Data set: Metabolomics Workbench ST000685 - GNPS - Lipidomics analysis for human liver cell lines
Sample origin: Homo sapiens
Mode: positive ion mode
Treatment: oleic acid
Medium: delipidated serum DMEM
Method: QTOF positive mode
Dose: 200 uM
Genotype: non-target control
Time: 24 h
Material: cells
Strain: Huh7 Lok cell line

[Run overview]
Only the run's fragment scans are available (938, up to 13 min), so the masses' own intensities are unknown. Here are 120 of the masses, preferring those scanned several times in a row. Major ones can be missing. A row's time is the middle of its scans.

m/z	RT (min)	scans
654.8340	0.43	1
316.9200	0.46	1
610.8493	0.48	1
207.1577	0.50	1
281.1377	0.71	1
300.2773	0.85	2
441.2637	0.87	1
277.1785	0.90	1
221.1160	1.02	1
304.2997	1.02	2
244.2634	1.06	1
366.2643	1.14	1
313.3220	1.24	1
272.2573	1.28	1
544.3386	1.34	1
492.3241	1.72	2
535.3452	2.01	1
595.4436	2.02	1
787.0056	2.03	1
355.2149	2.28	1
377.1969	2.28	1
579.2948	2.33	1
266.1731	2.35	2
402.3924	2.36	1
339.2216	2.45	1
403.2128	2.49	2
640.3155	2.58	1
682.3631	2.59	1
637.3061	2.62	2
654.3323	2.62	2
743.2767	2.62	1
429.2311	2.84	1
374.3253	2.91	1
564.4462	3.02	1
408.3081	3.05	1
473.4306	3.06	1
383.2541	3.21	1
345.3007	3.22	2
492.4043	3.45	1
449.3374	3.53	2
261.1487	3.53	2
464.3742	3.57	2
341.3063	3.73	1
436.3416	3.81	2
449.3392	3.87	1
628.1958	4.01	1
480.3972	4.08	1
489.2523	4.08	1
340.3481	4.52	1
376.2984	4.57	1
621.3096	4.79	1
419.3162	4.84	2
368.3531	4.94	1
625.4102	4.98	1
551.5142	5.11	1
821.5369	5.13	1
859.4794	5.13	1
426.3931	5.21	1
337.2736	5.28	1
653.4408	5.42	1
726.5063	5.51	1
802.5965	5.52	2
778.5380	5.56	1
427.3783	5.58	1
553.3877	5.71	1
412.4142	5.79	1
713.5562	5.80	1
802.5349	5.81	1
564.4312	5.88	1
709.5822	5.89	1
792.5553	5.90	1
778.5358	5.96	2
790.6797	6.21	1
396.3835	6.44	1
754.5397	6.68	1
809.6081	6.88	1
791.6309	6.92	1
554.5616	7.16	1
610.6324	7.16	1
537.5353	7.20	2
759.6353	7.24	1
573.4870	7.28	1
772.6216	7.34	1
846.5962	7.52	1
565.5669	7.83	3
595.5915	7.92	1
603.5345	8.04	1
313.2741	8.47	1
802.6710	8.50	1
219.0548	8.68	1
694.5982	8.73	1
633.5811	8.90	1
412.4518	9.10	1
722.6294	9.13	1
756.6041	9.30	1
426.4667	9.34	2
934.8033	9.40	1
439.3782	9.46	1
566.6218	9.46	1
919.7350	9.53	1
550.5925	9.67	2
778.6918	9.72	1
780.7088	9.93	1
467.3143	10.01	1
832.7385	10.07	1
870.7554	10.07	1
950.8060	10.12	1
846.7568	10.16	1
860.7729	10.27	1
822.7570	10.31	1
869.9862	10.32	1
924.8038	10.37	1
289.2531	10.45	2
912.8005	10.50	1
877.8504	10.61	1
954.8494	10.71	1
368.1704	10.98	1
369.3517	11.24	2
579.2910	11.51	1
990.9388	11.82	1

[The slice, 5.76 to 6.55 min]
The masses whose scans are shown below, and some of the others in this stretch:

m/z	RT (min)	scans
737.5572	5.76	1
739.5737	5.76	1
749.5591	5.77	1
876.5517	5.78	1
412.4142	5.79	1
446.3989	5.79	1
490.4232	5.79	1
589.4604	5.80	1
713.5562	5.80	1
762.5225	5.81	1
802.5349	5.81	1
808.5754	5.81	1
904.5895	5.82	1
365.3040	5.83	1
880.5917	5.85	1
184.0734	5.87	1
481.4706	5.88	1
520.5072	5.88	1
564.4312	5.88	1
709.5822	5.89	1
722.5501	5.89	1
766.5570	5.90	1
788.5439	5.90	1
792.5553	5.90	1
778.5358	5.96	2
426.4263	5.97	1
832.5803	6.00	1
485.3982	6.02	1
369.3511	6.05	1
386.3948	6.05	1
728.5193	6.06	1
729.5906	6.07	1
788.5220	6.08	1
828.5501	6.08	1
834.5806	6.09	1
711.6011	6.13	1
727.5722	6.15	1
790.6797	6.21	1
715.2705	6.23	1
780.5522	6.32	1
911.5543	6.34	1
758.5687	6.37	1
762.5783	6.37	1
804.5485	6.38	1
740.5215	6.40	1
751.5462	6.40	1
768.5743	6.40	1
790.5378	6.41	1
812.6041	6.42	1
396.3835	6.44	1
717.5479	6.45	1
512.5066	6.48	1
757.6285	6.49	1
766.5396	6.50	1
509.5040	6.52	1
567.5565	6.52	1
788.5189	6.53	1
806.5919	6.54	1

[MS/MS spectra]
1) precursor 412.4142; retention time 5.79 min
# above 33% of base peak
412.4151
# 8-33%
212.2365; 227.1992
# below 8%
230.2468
Fragment formulas: 230.2468 C14H32NO+, 227.1992 C14H27O2+, 212.2365 C14H30N+. Likely formula C26H53NO2 ([M+H]+, ion C26H54NO2+). Class: Fatty Acyls.
Structure candidates for C26H53NO2 [M+H]+, most likely first: CCCCCCCCCCCCNCCOC(=O)CCCCCCCCCCC (in silico), p=0.14; none of these, p=0.86

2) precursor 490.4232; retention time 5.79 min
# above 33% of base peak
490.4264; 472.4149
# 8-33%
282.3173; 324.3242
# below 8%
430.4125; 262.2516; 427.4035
Assigned ions: 472.4149 C31H54NO2+, 324.3242 C21H42NO+, 262.2516 C18H32N+. Ion formula C31H56NO3+; adduct and structure open.

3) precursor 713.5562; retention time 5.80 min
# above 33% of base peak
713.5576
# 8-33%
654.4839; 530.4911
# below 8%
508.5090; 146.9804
Peaks explained: 654.4839 C35H70NNaO6P+, 508.5090 C33H66NO2+. Likely formula C38H79N2O6P ([M+Na]+, ion C38H79N2NaO6P+). Class: Sphingolipids.

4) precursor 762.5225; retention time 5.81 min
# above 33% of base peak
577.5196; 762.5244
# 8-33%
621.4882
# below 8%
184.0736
Best ion formula, uncertain: C40H77NO10P+. A better scan would help confirm this.

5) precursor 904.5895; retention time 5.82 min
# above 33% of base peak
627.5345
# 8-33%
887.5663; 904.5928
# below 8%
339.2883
Peaks explained: 887.5663 C47H84O13P+, 627.5345 C41H71O4+, 339.2883 C21H39O3+. Likely formula C47H83O13P ([M+NH4]+, ion C47H87NO13P+). Class: Glycerophospholipids.

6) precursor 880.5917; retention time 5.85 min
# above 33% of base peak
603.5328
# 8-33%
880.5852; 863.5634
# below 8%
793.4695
Peaks explained: 863.5634 C45H84O13P+, 603.5328 C39H71O4+. phosphatidylinositol; PI 36:2; C45H83O13P; [M+NH4]+.

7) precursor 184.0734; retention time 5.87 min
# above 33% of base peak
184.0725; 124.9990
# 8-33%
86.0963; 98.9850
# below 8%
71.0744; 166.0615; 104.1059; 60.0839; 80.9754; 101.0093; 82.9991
Fragments: 124.9990 C2H6O4P+, 86.0963 C5H12N+. Ion formula C5H15NO4P+; adduct and structure open. May be an in-source fragment.

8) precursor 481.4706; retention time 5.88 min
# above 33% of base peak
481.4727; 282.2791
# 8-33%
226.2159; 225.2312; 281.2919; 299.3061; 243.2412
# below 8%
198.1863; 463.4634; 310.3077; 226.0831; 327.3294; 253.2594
Assigned ions: 463.4634 C30H59N2O+, 299.3061 C18H39N2O+, 282.2791 C18H36NO+, 243.2412 C14H31N2O+, 226.2159 C14H28NO+, 225.2312 C14H29N2+. Likely formula C30H60N2O2 ([M+H]+, ion C30H61N2O2+).
Structure candidates for C30H60N2O2 [M+H]+, most likely first: CCCCCCCCCCCCCCCC(=O)NCCNC(=O)CCCCCCCCCCC (in silico), p=0.18; none of these, p=0.82

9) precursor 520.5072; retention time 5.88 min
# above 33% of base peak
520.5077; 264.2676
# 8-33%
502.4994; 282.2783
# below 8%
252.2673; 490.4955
Assigned ions: 502.4994 C34H64NO+, 490.4955 C33H64NO+, 282.2783 C18H36NO+, 264.2676 C18H34N+, 252.2673 C17H34N+. Ion formula C34H66NO2+; adduct and structure open. Class: Sphingolipids.

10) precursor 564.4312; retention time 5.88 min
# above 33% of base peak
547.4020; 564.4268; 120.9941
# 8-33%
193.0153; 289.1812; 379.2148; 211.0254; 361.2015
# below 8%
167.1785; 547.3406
Assigned product ions: 547.4020 C30H59O6S+, 289.1812 C15H29O3S+, 193.0153 C6H9O5S+, 120.9941 C3H5O3S+. [M+NH4]+ of C30H58O6S; a weak lead is Propanoic acid, 3,3'-sulfonylbis-, didodecyl ester, CCCCCCCCCCCCOC(=O)CCS(=O)(=O)CCC(=O)OCCCCCCCCCCCC or something close to it.

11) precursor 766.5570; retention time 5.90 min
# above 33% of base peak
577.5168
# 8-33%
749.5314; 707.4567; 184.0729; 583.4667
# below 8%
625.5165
Assigned product ions: 749.5314 C40H78O10P+, 625.5165 C34H74O7P+, 577.5168 C37H69O4+. phosphatidylglycerol (or its isomer BMP); PG 34:1; C40H77O10P; [M+NH4]+.

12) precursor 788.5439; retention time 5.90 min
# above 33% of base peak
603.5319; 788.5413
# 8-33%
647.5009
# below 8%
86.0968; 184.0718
Assigned product ions: 647.5009 C36H72O7P+, 603.5319 C39H71O4+. Level 3: PS 36:2 | C42H78NO10P | [M+H]+.

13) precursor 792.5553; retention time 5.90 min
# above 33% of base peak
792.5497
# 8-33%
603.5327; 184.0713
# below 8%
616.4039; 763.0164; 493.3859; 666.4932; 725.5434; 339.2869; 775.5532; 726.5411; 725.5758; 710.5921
Best ion formula, uncertain: C45H79NO8P+. A better scan would help confirm this.

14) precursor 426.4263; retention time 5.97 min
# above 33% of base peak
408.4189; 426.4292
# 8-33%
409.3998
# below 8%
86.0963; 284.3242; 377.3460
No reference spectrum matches. No confident formula. Mass differences fit NH3 to 409.3998. Fragments with one fitting formula: 86.0963 C5H12N+.

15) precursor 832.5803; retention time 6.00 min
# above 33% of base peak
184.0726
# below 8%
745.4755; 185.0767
Fragments: 745.4755 C43H70O8P+, 184.0726 C5H15NO4P+. Likely formula C48H82NO8P ([M+H]+, ion C48H83NO8P+). Class: Glycerophospholipids.

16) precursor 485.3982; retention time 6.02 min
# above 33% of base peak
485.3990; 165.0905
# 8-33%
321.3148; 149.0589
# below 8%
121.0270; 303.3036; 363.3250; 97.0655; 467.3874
Fragments: 321.3148 C22H41O+, 165.0905 C10H13O2+. Best ion formula, uncertain: C32H53O3+.

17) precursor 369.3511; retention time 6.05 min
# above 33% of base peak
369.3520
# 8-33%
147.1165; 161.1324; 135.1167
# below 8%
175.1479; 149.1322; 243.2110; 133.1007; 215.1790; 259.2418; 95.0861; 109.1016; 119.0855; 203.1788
Assigned product ions: 161.1324 C12H17+, 147.1165 C11H15+, 135.1167 C10H15+. Ion formula C27H45+; adduct and structure open. Class: Steroids and steroid derivatives.

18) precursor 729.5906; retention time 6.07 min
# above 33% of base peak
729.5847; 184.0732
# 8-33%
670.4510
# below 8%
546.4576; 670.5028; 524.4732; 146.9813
[M+H]+ of SM 36:2;O2, C41H81N2O6P.

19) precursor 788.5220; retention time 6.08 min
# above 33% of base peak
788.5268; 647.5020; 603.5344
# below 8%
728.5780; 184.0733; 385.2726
phosphatidylethanolamine; PE 40:8; C45H74NO8P; [M+H]+.

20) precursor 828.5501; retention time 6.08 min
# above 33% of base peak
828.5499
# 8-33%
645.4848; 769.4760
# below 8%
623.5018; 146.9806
Fragment formulas: 769.4760 C43H71NaO8P+, 146.9806 C2H5NaO4P+. Likely formula C46H80NO8P ([M+Na]+, ion C46H80NNaO8P+). Class: Glycerophospholipids.

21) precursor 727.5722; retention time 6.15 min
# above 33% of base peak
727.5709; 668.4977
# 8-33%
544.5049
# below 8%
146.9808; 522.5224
Fragment formulas: 668.4977 C36H72NNaO6P+, 522.5224 C34H68NO2+, 146.9808 C2H5NaO4P+. Likely formula C39H81N2O6P ([M+Na]+, ion C39H81N2NaO6P+). Class: Sphingolipids.

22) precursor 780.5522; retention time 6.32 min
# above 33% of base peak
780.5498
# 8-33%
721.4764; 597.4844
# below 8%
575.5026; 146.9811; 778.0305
Fragment formulas: 721.4764 C39H71NaO8P+, 146.9811 C2H5NaO4P+. Likely formula C42H80NO8P ([M+Na]+, ion C42H80NNaO8P+). Class: Glycerophospholipids.

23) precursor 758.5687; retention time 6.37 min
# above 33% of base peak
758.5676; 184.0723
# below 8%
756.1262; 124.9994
Elutes with scan 22, and together they fit one molecule, C42H80NO8P, as [M+Na]+ there and [M+H]+ here. Fragments: 184.0723 C5H15NO4P+, 124.9994 C2H6O4P+. [M+H]+ of PC 34:2, C42H80NO8P (rule-based lipid annotation).

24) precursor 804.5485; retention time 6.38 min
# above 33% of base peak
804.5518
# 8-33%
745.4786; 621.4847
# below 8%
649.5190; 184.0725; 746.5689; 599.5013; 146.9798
Fragments: 745.4786 C41H71NaO8P+, 649.5190 C43H69O4+. Likely formula C44H80NO8P ([M+Na]+, ion C44H80NNaO8P+). Class: Glycerophospholipids.

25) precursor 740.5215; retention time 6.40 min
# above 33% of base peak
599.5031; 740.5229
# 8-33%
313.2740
Ion formula C41H75NO8P+; adduct and structure open. Class: Glycerophospholipids.

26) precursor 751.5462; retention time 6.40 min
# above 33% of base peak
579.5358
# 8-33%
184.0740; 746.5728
Likely formula C40H79O10P ([M+H]+, ion C40H80O10P+). Class: Glycerophospholipids.

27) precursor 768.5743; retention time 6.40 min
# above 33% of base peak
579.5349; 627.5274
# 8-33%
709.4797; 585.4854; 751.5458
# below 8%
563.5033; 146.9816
Comes out with scan 26, and together they fit one molecule, C40H79O10P, as [M+H]+ there and [M+NH4]+ here. The ion is then C40H83NO10P+.

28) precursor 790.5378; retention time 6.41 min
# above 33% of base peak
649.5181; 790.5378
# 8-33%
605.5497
PE 40:7, C45H76NO8P, [M+H]+; phosphatidylethanolamine by its class-specific fragments.

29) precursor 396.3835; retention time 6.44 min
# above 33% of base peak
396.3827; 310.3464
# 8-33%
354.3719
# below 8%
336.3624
Peaks explained: 354.3719 C23H48NO+, 310.3464 C21H44N+. Ion formula C25H50NO2+; adduct and structure open.

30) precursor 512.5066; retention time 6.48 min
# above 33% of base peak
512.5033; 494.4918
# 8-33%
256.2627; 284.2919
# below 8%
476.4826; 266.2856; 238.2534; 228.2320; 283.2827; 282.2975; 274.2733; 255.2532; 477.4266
Assigned ions: 494.4918 C32H64NO2+, 476.4826 C32H62NO+, 284.2919 C18H38NO+, 256.2627 C16H34NO+, 238.2534 C16H32N+, 228.2320 C14H30NO+. Probably Cer 32:0;O2, C32H65NO3, as [M+H]+.

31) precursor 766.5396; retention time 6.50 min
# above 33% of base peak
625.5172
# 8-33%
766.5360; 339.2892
PE 38:5, C43H76NO8P, [M+H]+; phosphatidylethanolamine by its class-specific fragments. Only the total of carbons and double bonds is known.

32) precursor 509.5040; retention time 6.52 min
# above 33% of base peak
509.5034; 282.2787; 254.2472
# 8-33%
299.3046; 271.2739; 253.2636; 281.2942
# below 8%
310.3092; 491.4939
Assigned ions: 282.2787 C18H36NO+, 254.2472 C16H32NO+. Ion formula C32H65N2O2+; adduct and structure open. Class: Fatty Acyls.

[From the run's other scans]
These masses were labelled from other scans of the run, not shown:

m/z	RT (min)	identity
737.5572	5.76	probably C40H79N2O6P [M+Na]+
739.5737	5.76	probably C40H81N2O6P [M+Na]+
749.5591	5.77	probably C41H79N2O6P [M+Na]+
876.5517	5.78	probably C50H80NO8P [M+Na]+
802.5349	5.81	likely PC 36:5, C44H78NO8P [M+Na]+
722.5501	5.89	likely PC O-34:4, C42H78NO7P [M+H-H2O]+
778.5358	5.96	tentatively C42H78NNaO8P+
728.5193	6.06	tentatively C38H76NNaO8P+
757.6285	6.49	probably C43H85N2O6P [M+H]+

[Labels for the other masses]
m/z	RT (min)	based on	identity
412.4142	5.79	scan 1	probably C26H53NO2 [M+H]+
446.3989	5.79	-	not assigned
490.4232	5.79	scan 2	C31H56NO3+
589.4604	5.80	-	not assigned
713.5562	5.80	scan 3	probably C38H79N2O6P [M+Na]+
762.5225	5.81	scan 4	tentatively C40H77NO10P+
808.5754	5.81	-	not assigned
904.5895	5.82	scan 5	probably C47H83O13P [M+NH4]+
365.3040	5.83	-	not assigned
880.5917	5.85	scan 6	PI 36:2, C45H83O13P [M+NH4]+
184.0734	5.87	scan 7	C5H15NO4P+
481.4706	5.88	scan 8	probably C30H60N2O2 [M+H]+
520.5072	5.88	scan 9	C34H66NO2+
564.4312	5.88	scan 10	tentatively Propanoic acid, 3,3'-sulfonylbis-, didodecyl ester or an isomer, C30H58O6S [M+NH4]+, usually a lab contaminant
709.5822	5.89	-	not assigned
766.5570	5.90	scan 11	PG 34:1 or its isomer BMP, C40H77O10P [M+NH4]+
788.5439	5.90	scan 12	PS 36:2, C42H78NO10P [M+H]+
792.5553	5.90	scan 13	tentatively C45H79NO8P+
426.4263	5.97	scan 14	not assigned
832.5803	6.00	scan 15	probably C48H82NO8P [M+H]+
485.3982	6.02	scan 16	tentatively C32H53O3+
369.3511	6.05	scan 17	C27H45+
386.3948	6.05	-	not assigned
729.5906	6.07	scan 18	SM 36:2;O2, C41H81N2O6P [M+H]+
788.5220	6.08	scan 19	PE 40:8, C45H74NO8P [M+H]+
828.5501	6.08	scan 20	probably C46H80NO8P [M+Na]+
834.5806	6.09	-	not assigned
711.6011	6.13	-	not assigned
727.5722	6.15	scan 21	probably C39H81N2O6P [M+Na]+
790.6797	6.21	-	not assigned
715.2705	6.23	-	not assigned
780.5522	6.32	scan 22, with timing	probably [M+Na]+ of the molecule that gives 758.5687 (PC 34:2)
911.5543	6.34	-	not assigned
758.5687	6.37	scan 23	PC 34:2, C42H80NO8P [M+H]+
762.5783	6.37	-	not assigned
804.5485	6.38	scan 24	probably C44H80NO8P [M+Na]+
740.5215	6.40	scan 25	C41H75NO8P+
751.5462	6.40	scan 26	probably C40H79O10P [M+H]+
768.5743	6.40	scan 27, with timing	probably [M+NH4]+ of the molecule that gives 751.5462 (C40H79O10P)
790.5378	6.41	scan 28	PE 40:7, C45H76NO8P [M+H]+
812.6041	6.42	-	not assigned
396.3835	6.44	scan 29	C25H50NO2+
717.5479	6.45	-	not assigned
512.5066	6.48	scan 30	likely Cer 32:0;O2, C32H65NO3 [M+H]+
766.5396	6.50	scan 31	PE 38:5, C43H76NO8P [M+H]+
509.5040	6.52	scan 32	C32H65N2O2+
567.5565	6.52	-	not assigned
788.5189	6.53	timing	probably [M+Na]+ of the molecule that gives 766.5396 (PE 38:5)
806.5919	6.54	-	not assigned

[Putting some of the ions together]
- At 6.37 min, 2 masses probably come from one molecule, PC 34:2 (C42H80NO8P): 758.5687 [M+H]+ and 780.5522 [M+Na]+.
- At 6.40 min, 2 masses probably come from one molecule, C40H79O10P: 751.5462 [M+H]+ and 768.5743 [M+NH4]+.
- At 6.50 min, 2 masses probably come from one molecule, PE 38:5 (C43H76NO8P): 766.5396 [M+H]+ and 788.5189 [M+Na]+.